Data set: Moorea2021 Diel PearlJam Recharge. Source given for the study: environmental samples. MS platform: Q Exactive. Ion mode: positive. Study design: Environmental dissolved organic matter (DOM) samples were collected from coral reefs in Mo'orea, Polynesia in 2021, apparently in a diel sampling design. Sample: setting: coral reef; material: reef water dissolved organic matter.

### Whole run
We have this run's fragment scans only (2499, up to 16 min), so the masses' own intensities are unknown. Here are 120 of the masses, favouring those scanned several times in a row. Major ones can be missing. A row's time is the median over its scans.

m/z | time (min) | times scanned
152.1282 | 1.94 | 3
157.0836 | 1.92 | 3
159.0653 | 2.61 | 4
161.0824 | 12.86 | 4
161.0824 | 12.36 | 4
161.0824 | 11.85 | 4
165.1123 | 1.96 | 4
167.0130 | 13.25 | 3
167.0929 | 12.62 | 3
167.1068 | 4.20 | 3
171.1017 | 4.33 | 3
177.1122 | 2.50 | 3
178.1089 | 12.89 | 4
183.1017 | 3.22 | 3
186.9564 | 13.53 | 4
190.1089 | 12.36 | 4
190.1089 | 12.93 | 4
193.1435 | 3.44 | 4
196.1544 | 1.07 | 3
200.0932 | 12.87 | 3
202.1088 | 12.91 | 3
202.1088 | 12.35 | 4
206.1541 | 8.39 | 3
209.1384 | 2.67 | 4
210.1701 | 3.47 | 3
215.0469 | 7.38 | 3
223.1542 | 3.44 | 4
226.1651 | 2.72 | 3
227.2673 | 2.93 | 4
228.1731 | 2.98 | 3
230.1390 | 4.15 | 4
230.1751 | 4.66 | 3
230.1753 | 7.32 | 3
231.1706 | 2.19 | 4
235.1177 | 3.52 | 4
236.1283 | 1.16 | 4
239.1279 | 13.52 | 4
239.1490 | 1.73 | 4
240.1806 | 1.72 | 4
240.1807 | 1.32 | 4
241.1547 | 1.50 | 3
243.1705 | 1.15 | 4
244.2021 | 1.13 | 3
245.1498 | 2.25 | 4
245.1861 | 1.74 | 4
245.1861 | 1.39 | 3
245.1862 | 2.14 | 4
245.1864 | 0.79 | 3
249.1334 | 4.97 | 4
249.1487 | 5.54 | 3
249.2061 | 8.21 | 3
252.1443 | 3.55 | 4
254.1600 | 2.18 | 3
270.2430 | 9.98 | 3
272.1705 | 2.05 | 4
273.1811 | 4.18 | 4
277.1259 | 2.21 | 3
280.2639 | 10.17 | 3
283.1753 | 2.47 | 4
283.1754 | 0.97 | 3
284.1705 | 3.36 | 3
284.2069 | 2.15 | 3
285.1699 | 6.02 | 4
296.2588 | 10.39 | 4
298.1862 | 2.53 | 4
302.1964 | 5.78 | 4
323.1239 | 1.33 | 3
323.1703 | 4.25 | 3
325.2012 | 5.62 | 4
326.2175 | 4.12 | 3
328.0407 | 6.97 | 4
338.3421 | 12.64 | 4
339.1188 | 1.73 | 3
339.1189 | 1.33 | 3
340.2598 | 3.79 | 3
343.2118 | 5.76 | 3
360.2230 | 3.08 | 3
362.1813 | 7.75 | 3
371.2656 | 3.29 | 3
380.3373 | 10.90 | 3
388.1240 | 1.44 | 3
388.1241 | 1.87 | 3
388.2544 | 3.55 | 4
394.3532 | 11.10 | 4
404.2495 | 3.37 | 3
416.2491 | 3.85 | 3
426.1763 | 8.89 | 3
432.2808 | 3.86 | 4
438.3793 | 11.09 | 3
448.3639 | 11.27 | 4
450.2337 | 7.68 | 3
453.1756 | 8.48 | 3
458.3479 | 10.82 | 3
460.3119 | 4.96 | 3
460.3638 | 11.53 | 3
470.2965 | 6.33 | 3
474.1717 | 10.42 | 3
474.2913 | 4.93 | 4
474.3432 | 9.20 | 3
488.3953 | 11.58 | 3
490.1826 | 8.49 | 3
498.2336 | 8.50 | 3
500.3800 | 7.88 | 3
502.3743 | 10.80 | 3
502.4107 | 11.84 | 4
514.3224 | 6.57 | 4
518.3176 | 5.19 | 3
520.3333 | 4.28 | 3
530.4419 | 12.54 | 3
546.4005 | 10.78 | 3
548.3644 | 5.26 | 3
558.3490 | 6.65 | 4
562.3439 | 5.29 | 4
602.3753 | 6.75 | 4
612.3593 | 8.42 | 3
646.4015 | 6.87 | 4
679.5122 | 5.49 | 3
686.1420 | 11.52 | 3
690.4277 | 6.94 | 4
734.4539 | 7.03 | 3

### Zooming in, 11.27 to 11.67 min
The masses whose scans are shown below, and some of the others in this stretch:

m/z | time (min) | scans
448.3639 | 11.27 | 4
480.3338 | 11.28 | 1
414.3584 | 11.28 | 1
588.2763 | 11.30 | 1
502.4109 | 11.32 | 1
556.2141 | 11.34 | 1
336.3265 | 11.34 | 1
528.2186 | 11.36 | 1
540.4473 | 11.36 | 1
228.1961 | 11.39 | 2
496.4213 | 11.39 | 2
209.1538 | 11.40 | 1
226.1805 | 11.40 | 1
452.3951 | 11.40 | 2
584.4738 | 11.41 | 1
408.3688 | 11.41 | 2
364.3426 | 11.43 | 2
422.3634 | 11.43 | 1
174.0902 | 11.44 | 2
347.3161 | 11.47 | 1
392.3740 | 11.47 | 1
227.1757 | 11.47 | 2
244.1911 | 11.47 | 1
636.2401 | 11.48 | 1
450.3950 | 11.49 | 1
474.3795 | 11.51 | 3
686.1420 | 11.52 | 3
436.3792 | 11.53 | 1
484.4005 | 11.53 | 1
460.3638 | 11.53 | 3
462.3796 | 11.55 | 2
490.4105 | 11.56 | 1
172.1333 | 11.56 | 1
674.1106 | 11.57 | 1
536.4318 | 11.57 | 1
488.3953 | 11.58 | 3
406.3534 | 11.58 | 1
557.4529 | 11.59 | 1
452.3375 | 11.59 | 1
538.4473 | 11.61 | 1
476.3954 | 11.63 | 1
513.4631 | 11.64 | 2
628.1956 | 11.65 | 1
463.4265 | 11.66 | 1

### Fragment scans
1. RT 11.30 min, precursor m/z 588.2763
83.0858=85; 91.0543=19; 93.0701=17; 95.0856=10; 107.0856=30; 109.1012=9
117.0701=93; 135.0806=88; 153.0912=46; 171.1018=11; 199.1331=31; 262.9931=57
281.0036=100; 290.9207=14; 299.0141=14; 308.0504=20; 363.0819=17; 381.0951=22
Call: Fragments with one fitting formula: 171.1018 C9H15O3+, 153.0912 C9H13O2+, 135.0806 C9H11O+, 117.0701 C9H9+, 109.1012 C8H13+, 107.0856 C8H11+, 95.0856 C7H11+, 93.0701 C7H9+, 91.0543 C7H7+, 83.0858 C6H11+. Commonly read as 91.0543 (benzyl or tropylium), though other structures fit.

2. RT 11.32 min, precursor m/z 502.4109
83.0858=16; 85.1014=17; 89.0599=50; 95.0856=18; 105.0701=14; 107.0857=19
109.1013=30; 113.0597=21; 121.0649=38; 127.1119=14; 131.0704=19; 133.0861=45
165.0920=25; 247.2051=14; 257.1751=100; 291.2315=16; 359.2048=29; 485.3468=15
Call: C28H56NO6+; most likely C28H52O6 as [M+NH4]+. No structure assigned.
Fragment ions:
83.0858 = C6H11+
85.1014 = C6H13+
95.0856 = C7H11+
105.0701 = C8H9+
107.0857 = C8H11+
109.1013 = C8H13+
113.0597 = C6H9O2+
121.0649 = C8H9O+
127.1119 = C8H15O+
131.0704 = C6H11O3+
165.0920 = C10H13O2+
247.2051 = C17H27O+
257.1751 = C14H25O4+

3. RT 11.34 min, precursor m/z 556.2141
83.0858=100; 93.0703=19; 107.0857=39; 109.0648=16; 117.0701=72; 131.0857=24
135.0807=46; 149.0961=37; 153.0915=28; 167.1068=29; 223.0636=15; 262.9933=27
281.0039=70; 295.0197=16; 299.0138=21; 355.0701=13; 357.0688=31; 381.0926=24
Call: Formula candidates: C24H34N3O12+ 0.17. Fragments with one fitting formula: 153.0915 C9H13O2+, 149.0961 C10H13O+, 135.0807 C9H11O+, 131.0857 C10H11+, 117.0701 C9H9+, 109.0648 C7H9O+, 107.0857 C8H11+, 93.0703 C7H9+, 83.0858 C6H11+.

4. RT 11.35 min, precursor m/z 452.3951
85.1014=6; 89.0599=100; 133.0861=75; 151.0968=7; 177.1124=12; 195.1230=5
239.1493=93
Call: Likely CCCCCCCCCCCCCCOCCOCCOCCOCCOCCO or a close isomer (C24H50O6, [M+NH4]+). Class: Organooxygen compounds.
Fragment ions:
85.1014 = C6H13+
151.0968 = C6H15O4+
195.1230 = C8H19O5+
239.1493 = C10H23O6+

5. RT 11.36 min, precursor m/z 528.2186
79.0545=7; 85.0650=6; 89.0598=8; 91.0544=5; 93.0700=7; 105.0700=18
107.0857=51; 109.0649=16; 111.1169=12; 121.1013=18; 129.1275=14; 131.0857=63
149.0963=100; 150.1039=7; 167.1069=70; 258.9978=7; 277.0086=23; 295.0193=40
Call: Formula candidates: C23H34N3O11+ 0.14. Fragments with one fitting formula: 167.1069 C10H15O2+, 149.0963 C10H13O+, 131.0857 C10H11+, 129.1275 C8H17O+, 121.1013 C9H13+, 111.1169 C8H15+, 109.0649 C7H9O+, 107.0857 C8H11+, 105.0700 C8H9+, 93.0700 C7H9+, 91.0544 C7H7+, 89.0598 C4H9O2+, 85.0650 C5H9O+, 79.0545 C6H7+.

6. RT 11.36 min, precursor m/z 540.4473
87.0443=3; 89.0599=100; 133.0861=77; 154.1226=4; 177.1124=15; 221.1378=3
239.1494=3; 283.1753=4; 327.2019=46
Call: [M+NH4]+ of C28H58O8; a weak lead is CCCCCCCCCCCCCCOCCOCCOCCOCCOCCOCCOCCO or something close to it. Class: Organooxygen compounds.
Fragment ions:
283.1753 = C12H27O7+
327.2019 = C14H31O8+

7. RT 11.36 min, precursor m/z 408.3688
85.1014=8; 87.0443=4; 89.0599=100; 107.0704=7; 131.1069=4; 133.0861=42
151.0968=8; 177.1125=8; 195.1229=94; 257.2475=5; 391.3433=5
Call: [M+NH4]+ of C22H46O5; a weak lead is 2-[2-[2-(2-tetradecoxyethoxy)ethoxy]ethoxy]ethanol, CCCCCCCCCCCCCCOCCOCCOCCOCCO or something close to it. Class: Organooxygen compounds.
Fragment ions:
85.1014 = C6H13+
107.0704 = C4H11O3+
131.1069 = C7H15O2+
151.0968 = C6H15O4+
195.1229 = C8H19O5+
391.3433 = C22H47O5+ (loss of NH3)

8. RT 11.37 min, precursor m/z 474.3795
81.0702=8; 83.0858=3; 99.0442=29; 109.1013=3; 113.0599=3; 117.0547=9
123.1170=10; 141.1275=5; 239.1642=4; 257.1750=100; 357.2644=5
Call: The ion is C26H52NO6+.
Fragment ions:
81.0702 = C6H9+
99.0442 = C5H7O2+
117.0547 = C5H9O3+
123.1170 = C9H15+
141.1275 = C9H17O+
239.1642 = C14H23O3+
257.1750 = C14H25O4+
357.2644 = C20H37O5+

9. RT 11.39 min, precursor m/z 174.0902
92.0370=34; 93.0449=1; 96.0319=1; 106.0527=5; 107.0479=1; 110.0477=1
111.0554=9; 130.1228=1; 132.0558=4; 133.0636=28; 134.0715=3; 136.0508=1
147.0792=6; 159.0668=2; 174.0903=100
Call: Neutral losses: HCN to 147.0792. Fragments with one fitting formula: 134.0715 C7H8N3+, 132.0558 C7H6N3+.

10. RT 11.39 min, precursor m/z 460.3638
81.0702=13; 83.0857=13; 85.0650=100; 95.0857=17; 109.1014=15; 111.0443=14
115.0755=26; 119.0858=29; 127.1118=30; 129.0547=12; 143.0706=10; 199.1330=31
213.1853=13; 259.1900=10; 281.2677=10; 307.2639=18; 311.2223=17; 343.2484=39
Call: Best ion formula, uncertain: C25H50NO6+.
Fragment ions:
81.0702 = C6H9+
83.0857 = C6H11+
85.0650 = C5H9O+
95.0857 = C7H11+
109.1014 = C8H13+
111.0443 = C6H7O2+
115.0755 = C6H11O2+
119.0858 = C9H11+
127.1118 = C8H15O+
129.0547 = C6H9O3+
143.0706 = C7H11O3+
199.1330 = C11H19O3+
213.1853 = C13H25O2+
259.1900 = C14H27O4+
343.2484 = C19H35O5+

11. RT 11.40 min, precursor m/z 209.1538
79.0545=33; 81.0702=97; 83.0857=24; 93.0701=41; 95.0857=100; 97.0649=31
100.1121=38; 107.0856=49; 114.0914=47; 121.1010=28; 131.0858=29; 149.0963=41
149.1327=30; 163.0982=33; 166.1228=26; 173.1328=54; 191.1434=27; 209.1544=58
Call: The ion is C13H21O2+.
Fragment ions:
79.0545 = C6H7+
81.0702 = C6H9+
83.0857 = C6H11+
93.0701 = C7H9+
95.0857 = C7H11+
97.0649 = C6H9O+
107.0856 = C8H11+
121.1010 = C9H13+ (loss of C4H8O2)
131.0858 = C10H11+
149.0963 = C10H13O+ (loss of C3H8O)
149.1327 = C11H17+ (loss of C2H4O2)
173.1328 = C13H17+ (loss of 2 H2O)
191.1434 = C13H19O+ (loss of H2O)
209.1544 = precursor

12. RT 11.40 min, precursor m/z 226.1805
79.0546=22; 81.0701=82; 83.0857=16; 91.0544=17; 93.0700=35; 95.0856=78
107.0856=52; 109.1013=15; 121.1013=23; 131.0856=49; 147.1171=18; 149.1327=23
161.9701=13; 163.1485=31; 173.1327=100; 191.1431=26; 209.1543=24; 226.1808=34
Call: Level 3: related to the [M+H-H2O]+ ion of Brassylic acid, O=C(O)CCCCCCCCCCCC(=O)O, with +HN -O (-0.9840 Da). Ion formula C13H24NO2+. Suggests O replaced by NH (such as acid to amide). Treat the relationship as a lead only.
Fragment ions:
79.0546 = C6H7+
81.0701 = C6H9+
83.0857 = C6H11+
91.0544 = C7H7+
93.0700 = C7H9+
95.0856 = C7H11+
107.0856 = C8H11+
109.1013 = C8H13+
121.1013 = C9H13+
131.0856 = C10H11+
147.1171 = C11H15+
149.1327 = C11H17+ (loss of C2H7NO2)
163.1485 = C12H19+ (loss of CH5NO2)
173.1327 = C13H17+ (loss of 2 H2O + NH3)
191.1431 = C13H19O+ (loss of H2O + NH3)
209.1543 = C13H21O2+ (loss of NH3)
226.1808 = precursor

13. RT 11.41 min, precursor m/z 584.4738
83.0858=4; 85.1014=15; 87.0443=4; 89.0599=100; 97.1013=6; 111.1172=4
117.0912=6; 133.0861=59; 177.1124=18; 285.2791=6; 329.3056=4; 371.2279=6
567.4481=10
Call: [M+NH4]+ of C30H62O9; a weak lead is CCCCCCCCCCCCCCOCCOCCOCCOCCOCCOCCOCCOCCO or something close to it. Class: Organooxygen compounds.
Fragment ions:
83.0858 = C6H11+
85.1014 = C6H13+
87.0443 = C4H7O2+
89.0599 = C4H9O2+
97.1013 = C7H13+
117.0912 = C6H13O2+
133.0861 = C6H13O3+
177.1124 = C8H17O4+
285.2791 = C18H37O2+
371.2279 = C16H35O9+
567.4481 = C30H63O9+ (loss of NH3)

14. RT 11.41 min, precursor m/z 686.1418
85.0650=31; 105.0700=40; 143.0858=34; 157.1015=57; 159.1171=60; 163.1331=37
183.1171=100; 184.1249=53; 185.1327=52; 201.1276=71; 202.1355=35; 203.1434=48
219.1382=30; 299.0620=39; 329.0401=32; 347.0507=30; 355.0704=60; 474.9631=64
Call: Fragments with one fitting formula: 163.1331 C8H19O3+, 159.1171 C12H15+, 157.1015 C12H13+, 143.0858 C11H11+, 105.0700 C8H9+, 85.0650 C5H9O+.

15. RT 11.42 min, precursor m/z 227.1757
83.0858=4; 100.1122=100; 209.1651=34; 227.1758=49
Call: The ion is C12H23N2O2+.
Fragment ions:
83.0858 = C6H11+
100.1122 = C6H14N+
209.1651 = C12H21N2O+ (loss of H2O)
227.1758 = precursor

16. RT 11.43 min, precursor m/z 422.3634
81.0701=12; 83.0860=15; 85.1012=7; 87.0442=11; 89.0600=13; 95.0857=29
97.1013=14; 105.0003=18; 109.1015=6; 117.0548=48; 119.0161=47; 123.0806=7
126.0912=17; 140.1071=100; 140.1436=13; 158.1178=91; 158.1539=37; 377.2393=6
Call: C26H48NO3+; most likely C26H47NO3 as [M+H]+. No structure assigned. Class: Fatty Acyls.
Fragment ions:
81.0701 = C6H9+
83.0860 = C6H11+
85.1012 = C6H13+
87.0442 = C4H7O2+
95.0857 = C7H11+
97.1013 = C7H13+
109.1015 = C8H13+
117.0548 = C5H9O3+
123.0806 = C8H11O+
126.0912 = C7H12NO+
140.1071 = C8H14NO+
140.1436 = C9H18N+
158.1178 = C8H16NO2+
158.1539 = C9H20NO+

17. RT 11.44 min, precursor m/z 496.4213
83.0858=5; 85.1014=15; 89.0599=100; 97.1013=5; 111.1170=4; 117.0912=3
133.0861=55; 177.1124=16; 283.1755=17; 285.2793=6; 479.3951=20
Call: [M+NH4]+ of C26H54O7; a weak lead is 3,6,9,12,15,18-Hexaoxadotriacontan-1-ol, CCCCCCCCCCCCCCOCCOCCOCCOCCOCCOCCO or something close to it.
Fragment ions:
83.0858 = C6H11+
85.1014 = C6H13+
97.1013 = C7H13+
283.1755 = C12H27O7+
479.3951 = C26H55O7+ (loss of NH3)

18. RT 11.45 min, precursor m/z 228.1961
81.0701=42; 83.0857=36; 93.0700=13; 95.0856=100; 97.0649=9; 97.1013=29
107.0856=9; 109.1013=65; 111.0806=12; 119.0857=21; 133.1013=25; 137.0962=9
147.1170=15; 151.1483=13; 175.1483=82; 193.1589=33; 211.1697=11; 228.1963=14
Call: The ion is C13H26NO2+.
Fragment ions:
81.0701 = C6H9+
83.0857 = C6H11+
93.0700 = C7H9+
95.0856 = C7H11+
97.0649 = C6H9O+
97.1013 = C7H13+
107.0856 = C8H11+
109.1013 = C8H13+
111.0806 = C7H11O+
119.0857 = C9H11+
133.1013 = C10H13+
147.1170 = C11H15+
151.1483 = C11H19+ (loss of C2H7NO2)
175.1483 = C13H19+ (loss of 2 H2O + NH3)
193.1589 = C13H21O+ (loss of H2O + NH3)
211.1697 = C13H23O2+ (loss of NH3)
228.1963 = precursor

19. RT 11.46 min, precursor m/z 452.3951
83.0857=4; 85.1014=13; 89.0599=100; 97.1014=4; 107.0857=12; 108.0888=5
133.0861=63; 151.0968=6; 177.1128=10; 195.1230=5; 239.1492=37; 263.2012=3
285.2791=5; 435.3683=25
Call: [M+NH4]+ of C24H50O6; a weak lead is CCCCCCCCCCCCCCOCCOCCOCCOCCOCCO or something close to it. Class: Organooxygen compounds.
Fragment ions:
83.0857 = C6H11+
85.1014 = C6H13+
97.1014 = C7H13+
107.0857 = C8H11+
151.0968 = C6H15O4+
195.1230 = C8H19O5+
239.1492 = C10H23O6+
435.3683 = C24H51O6+ (loss of NH3)
Candidates for C24H50O6 [M+NH4]+, with the chance of each:
CCCCCCCCCCCCCCOCCOCCOCCOCCOCCO, p=22%
none of these, p=78%

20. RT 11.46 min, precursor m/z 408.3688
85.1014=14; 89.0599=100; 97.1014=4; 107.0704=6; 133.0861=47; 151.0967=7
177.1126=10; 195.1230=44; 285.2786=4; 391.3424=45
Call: [M+NH4]+ of C22H46O5; a weak lead is 2-[2-[2-(2-tetradecoxyethoxy)ethoxy]ethoxy]ethanol, CCCCCCCCCCCCCCOCCOCCOCCOCCO or something close to it. Class: Organooxygen compounds.
Fragment ions:
85.1014 = C6H13+
107.0704 = C4H11O3+
151.0967 = C6H15O4+
195.1230 = C8H19O5+
391.3424 = C22H47O5+ (loss of NH3)

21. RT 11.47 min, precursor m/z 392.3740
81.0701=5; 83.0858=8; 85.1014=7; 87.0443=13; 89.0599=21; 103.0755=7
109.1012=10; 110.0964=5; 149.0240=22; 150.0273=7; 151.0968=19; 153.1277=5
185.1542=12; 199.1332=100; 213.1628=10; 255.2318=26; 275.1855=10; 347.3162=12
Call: Best ion formula, uncertain: C22H50NO4+. A better scan would help confirm this.

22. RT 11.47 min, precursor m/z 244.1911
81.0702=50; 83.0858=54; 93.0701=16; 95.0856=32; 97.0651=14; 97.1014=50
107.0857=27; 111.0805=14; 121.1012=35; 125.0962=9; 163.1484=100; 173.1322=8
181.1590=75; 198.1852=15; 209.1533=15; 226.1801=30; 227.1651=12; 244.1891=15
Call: The ion is C13H26NO3+.
Fragment ions:
81.0702 = C6H9+
83.0858 = C6H11+
93.0701 = C7H9+
95.0856 = C7H11+
97.0651 = C6H9O+
97.1014 = C7H13+
107.0857 = C8H11+
111.0805 = C7H11O+
121.1012 = C9H13+
125.0962 = C8H13O+
163.1484 = C12H19+
173.1322 = C13H17+
181.1590 = C12H21O+ (loss of CH5NO2)
198.1852 = C12H24NO+ (loss of CH2O2)
209.1533 = C13H21O2+ (loss of H2O + NH3)
226.1801 = C13H24NO2+ (loss of H2O)
227.1651 = C13H23O3+ (loss of NH3)
244.1891 = precursor

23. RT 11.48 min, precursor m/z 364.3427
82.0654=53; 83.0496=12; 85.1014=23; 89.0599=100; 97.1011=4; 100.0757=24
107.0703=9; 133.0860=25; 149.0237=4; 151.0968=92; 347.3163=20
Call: The ion is C20H46NO4+. Class: Organooxygen compounds.
Fragment ions:
83.0496 = C5H7O+
85.1014 = C6H13+
97.1011 = C7H13+
107.0703 = C4H11O3+
151.0968 = C6H15O4+
347.3163 = C20H43O4+ (loss of NH3)

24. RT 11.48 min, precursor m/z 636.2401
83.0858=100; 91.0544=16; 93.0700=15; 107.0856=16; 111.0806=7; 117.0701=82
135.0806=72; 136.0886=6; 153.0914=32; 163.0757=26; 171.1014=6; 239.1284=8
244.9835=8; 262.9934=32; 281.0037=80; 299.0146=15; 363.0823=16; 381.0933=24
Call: Formula candidates: C29H38N3O13+ 0.30. Fragments with one fitting formula: 171.1014 C9H15O3+, 153.0914 C9H13O2+, 135.0806 C9H11O+, 117.0701 C9H9+, 111.0806 C7H11O+, 107.0856 C8H11+, 93.0700 C7H9+, 91.0544 C7H7+, 83.0858 C6H11+. Commonly read as 91.0544 (benzyl or tropylium), though other structures fit.

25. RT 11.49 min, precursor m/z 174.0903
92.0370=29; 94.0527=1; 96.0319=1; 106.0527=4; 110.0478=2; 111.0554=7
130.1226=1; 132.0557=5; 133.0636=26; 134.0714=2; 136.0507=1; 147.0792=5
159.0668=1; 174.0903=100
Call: Neutral losses: HCN to 147.0792. Fragments with one fitting formula: 134.0714 C7H8N3+, 132.0557 C7H6N3+.

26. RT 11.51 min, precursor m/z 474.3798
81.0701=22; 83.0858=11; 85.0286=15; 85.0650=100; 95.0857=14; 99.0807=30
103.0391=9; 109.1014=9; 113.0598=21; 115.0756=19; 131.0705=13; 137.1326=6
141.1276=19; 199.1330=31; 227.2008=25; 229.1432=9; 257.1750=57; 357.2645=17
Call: Best ion formula, uncertain: C26H52NO6+.
Fragment ions:
81.0701 = C6H9+
83.0858 = C6H11+
85.0286 = C4H5O2+
85.0650 = C5H9O+
95.0857 = C7H11+
99.0807 = C6H11O+
103.0391 = C4H7O3+
109.1014 = C8H13+
113.0598 = C6H9O2+
115.0756 = C6H11O2+
131.0705 = C6H11O3+
137.1326 = C10H17+
141.1276 = C9H17O+
199.1330 = C11H19O3+
227.2008 = C14H27O2+
229.1432 = C12H21O4+
257.1750 = C14H25O4+
357.2645 = C20H37O5+

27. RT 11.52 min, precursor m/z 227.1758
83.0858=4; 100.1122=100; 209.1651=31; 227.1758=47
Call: The ion is C12H23N2O2+.
Fragment ions:
83.0858 = C6H11+
100.1122 = C6H14N+
209.1651 = C12H21N2O+ (loss of H2O)
227.1758 = precursor

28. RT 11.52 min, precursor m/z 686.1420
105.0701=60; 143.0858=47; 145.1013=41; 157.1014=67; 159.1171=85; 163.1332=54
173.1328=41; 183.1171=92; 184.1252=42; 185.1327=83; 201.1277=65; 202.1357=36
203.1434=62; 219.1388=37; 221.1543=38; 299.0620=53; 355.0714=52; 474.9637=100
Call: Fragments with one fitting formula: 173.1328 C13H17+, 163.1332 C8H19O3+, 159.1171 C12H15+, 157.1014 C12H13+, 145.1013 C11H13+, 143.0858 C11H11+, 105.0701 C8H9+.

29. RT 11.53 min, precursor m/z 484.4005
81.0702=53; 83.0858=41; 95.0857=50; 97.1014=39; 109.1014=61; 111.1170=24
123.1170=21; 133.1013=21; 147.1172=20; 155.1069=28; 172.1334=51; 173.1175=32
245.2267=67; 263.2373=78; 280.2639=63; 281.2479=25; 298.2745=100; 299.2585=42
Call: Best ion formula, uncertain: C28H54NO5+. A better scan would help confirm this.
Fragment ions:
81.0702 = C6H9+
83.0858 = C6H11+
95.0857 = C7H11+
97.1014 = C7H13+
109.1014 = C8H13+
111.1170 = C8H15+
123.1170 = C9H15+
133.1013 = C10H13+
147.1172 = C11H15+
155.1069 = C9H15O2+
172.1334 = C9H18NO2+
173.1175 = C9H17O3+
245.2267 = C18H29+
263.2373 = C18H31O+
280.2639 = C18H34NO+
281.2479 = C18H33O2+
298.2745 = C18H36NO2+
299.2585 = C18H35O3+

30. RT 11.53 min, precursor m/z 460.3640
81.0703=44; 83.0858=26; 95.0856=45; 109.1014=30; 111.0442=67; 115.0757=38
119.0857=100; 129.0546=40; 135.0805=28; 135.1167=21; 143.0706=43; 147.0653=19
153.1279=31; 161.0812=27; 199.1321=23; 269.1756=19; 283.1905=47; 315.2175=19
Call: Best ion formula, uncertain: C25H50NO6+. A better scan would help confirm this.
Fragment ions:
81.0703 = C6H9+
83.0858 = C6H11+
95.0856 = C7H11+
109.1014 = C8H13+
111.0442 = C6H7O2+
115.0757 = C6H11O2+
119.0857 = C9H11+
129.0546 = C6H9O3+
135.0805 = C9H11O+
135.1167 = C10H15+
143.0706 = C7H11O3+
147.0653 = C6H11O4+
153.1279 = C10H17O+
161.0812 = C7H13O4+
199.1321 = C11H19O3+
315.2175 = C17H31O5+

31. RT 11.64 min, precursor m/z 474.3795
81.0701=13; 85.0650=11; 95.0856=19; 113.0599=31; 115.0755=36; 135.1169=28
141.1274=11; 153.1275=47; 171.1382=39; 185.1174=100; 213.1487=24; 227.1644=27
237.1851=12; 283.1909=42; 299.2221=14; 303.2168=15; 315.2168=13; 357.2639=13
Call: C26H52NO6+; most likely C26H48O6 as [M+NH4]+. No structure assigned.
Fragment ions:
81.0701 = C6H9+
85.0650 = C5H9O+
95.0856 = C7H11+
113.0599 = C6H9O2+
115.0755 = C6H11O2+
135.1169 = C10H15+
141.1274 = C9H17O+
153.1275 = C10H17O+
171.1382 = C10H19O2+
185.1174 = C10H17O3+
213.1487 = C12H21O3+
227.1644 = C13H23O3+
237.1851 = C15H25O2+
299.2221 = C17H31O4+
303.2168 = C16H31O5+
315.2168 = C17H31O5+
357.2639 = C20H37O5+

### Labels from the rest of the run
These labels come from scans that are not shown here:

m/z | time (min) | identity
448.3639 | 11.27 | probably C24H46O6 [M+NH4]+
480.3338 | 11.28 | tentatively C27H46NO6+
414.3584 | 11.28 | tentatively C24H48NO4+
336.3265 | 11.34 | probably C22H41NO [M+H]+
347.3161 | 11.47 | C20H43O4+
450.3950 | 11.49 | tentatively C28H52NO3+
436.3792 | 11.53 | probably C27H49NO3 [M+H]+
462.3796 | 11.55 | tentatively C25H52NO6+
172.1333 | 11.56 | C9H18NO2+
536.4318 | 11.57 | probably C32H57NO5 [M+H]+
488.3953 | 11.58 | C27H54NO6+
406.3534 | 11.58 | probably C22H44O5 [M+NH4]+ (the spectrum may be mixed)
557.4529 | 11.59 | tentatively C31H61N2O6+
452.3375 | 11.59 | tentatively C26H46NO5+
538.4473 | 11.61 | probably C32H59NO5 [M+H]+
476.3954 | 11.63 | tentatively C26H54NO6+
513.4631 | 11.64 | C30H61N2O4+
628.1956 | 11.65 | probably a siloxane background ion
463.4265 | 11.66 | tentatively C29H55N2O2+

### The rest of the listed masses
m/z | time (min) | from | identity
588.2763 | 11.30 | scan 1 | unknown
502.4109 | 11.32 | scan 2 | probably C28H52O6 [M+NH4]+
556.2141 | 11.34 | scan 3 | unknown
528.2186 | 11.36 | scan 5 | unknown
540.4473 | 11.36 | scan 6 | tentatively CCCCCCCCCCCCCCOCCOCCOCCOCCOCCOCCOCCO or an isomer, C28H58O8 [M+NH4]+, usually a lab contaminant
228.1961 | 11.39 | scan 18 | C13H26NO2+
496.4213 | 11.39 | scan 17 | tentatively 3,6,9,12,15,18-Hexaoxadotriacontan-1-ol or an isomer, C26H54O7 [M+NH4]+, usually a lab contaminant
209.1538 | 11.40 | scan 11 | C13H21O2+
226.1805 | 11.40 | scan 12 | C13H24NO2+
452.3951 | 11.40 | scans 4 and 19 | likely CCCCCCCCCCCCCCOCCOCCOCCOCCOCCO or an isomer, C24H50O6 [M+NH4]+, usually a lab contaminant
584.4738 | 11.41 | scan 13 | tentatively CCCCCCCCCCCCCCOCCOCCOCCOCCOCCOCCOCCOCCO or an isomer, C30H62O9 [M+NH4]+, usually a lab contaminant
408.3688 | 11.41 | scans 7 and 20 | tentatively 2-[2-[2-(2-tetradecoxyethoxy)ethoxy]ethoxy]ethanol or an isomer, C22H46O5 [M+NH4]+, usually a lab contaminant
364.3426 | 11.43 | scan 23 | C20H46NO4+, in a PEG-type series, so probably a contaminant
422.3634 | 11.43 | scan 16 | probably C26H47NO3 [M+H]+
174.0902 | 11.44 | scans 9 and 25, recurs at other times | unknown (perhaps background, or a peak's tail)
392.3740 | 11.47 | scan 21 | tentatively C22H50NO4+
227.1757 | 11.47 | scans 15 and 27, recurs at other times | C12H23N2O2+ (perhaps background, or a peak's tail)
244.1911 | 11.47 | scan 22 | C13H26NO3+
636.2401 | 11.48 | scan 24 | unknown
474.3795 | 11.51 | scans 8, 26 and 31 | probably C26H48O6 [M+NH4]+
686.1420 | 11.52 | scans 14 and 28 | unknown
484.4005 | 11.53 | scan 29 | tentatively C28H54NO5+
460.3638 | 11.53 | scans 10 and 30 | tentatively C25H50NO6+
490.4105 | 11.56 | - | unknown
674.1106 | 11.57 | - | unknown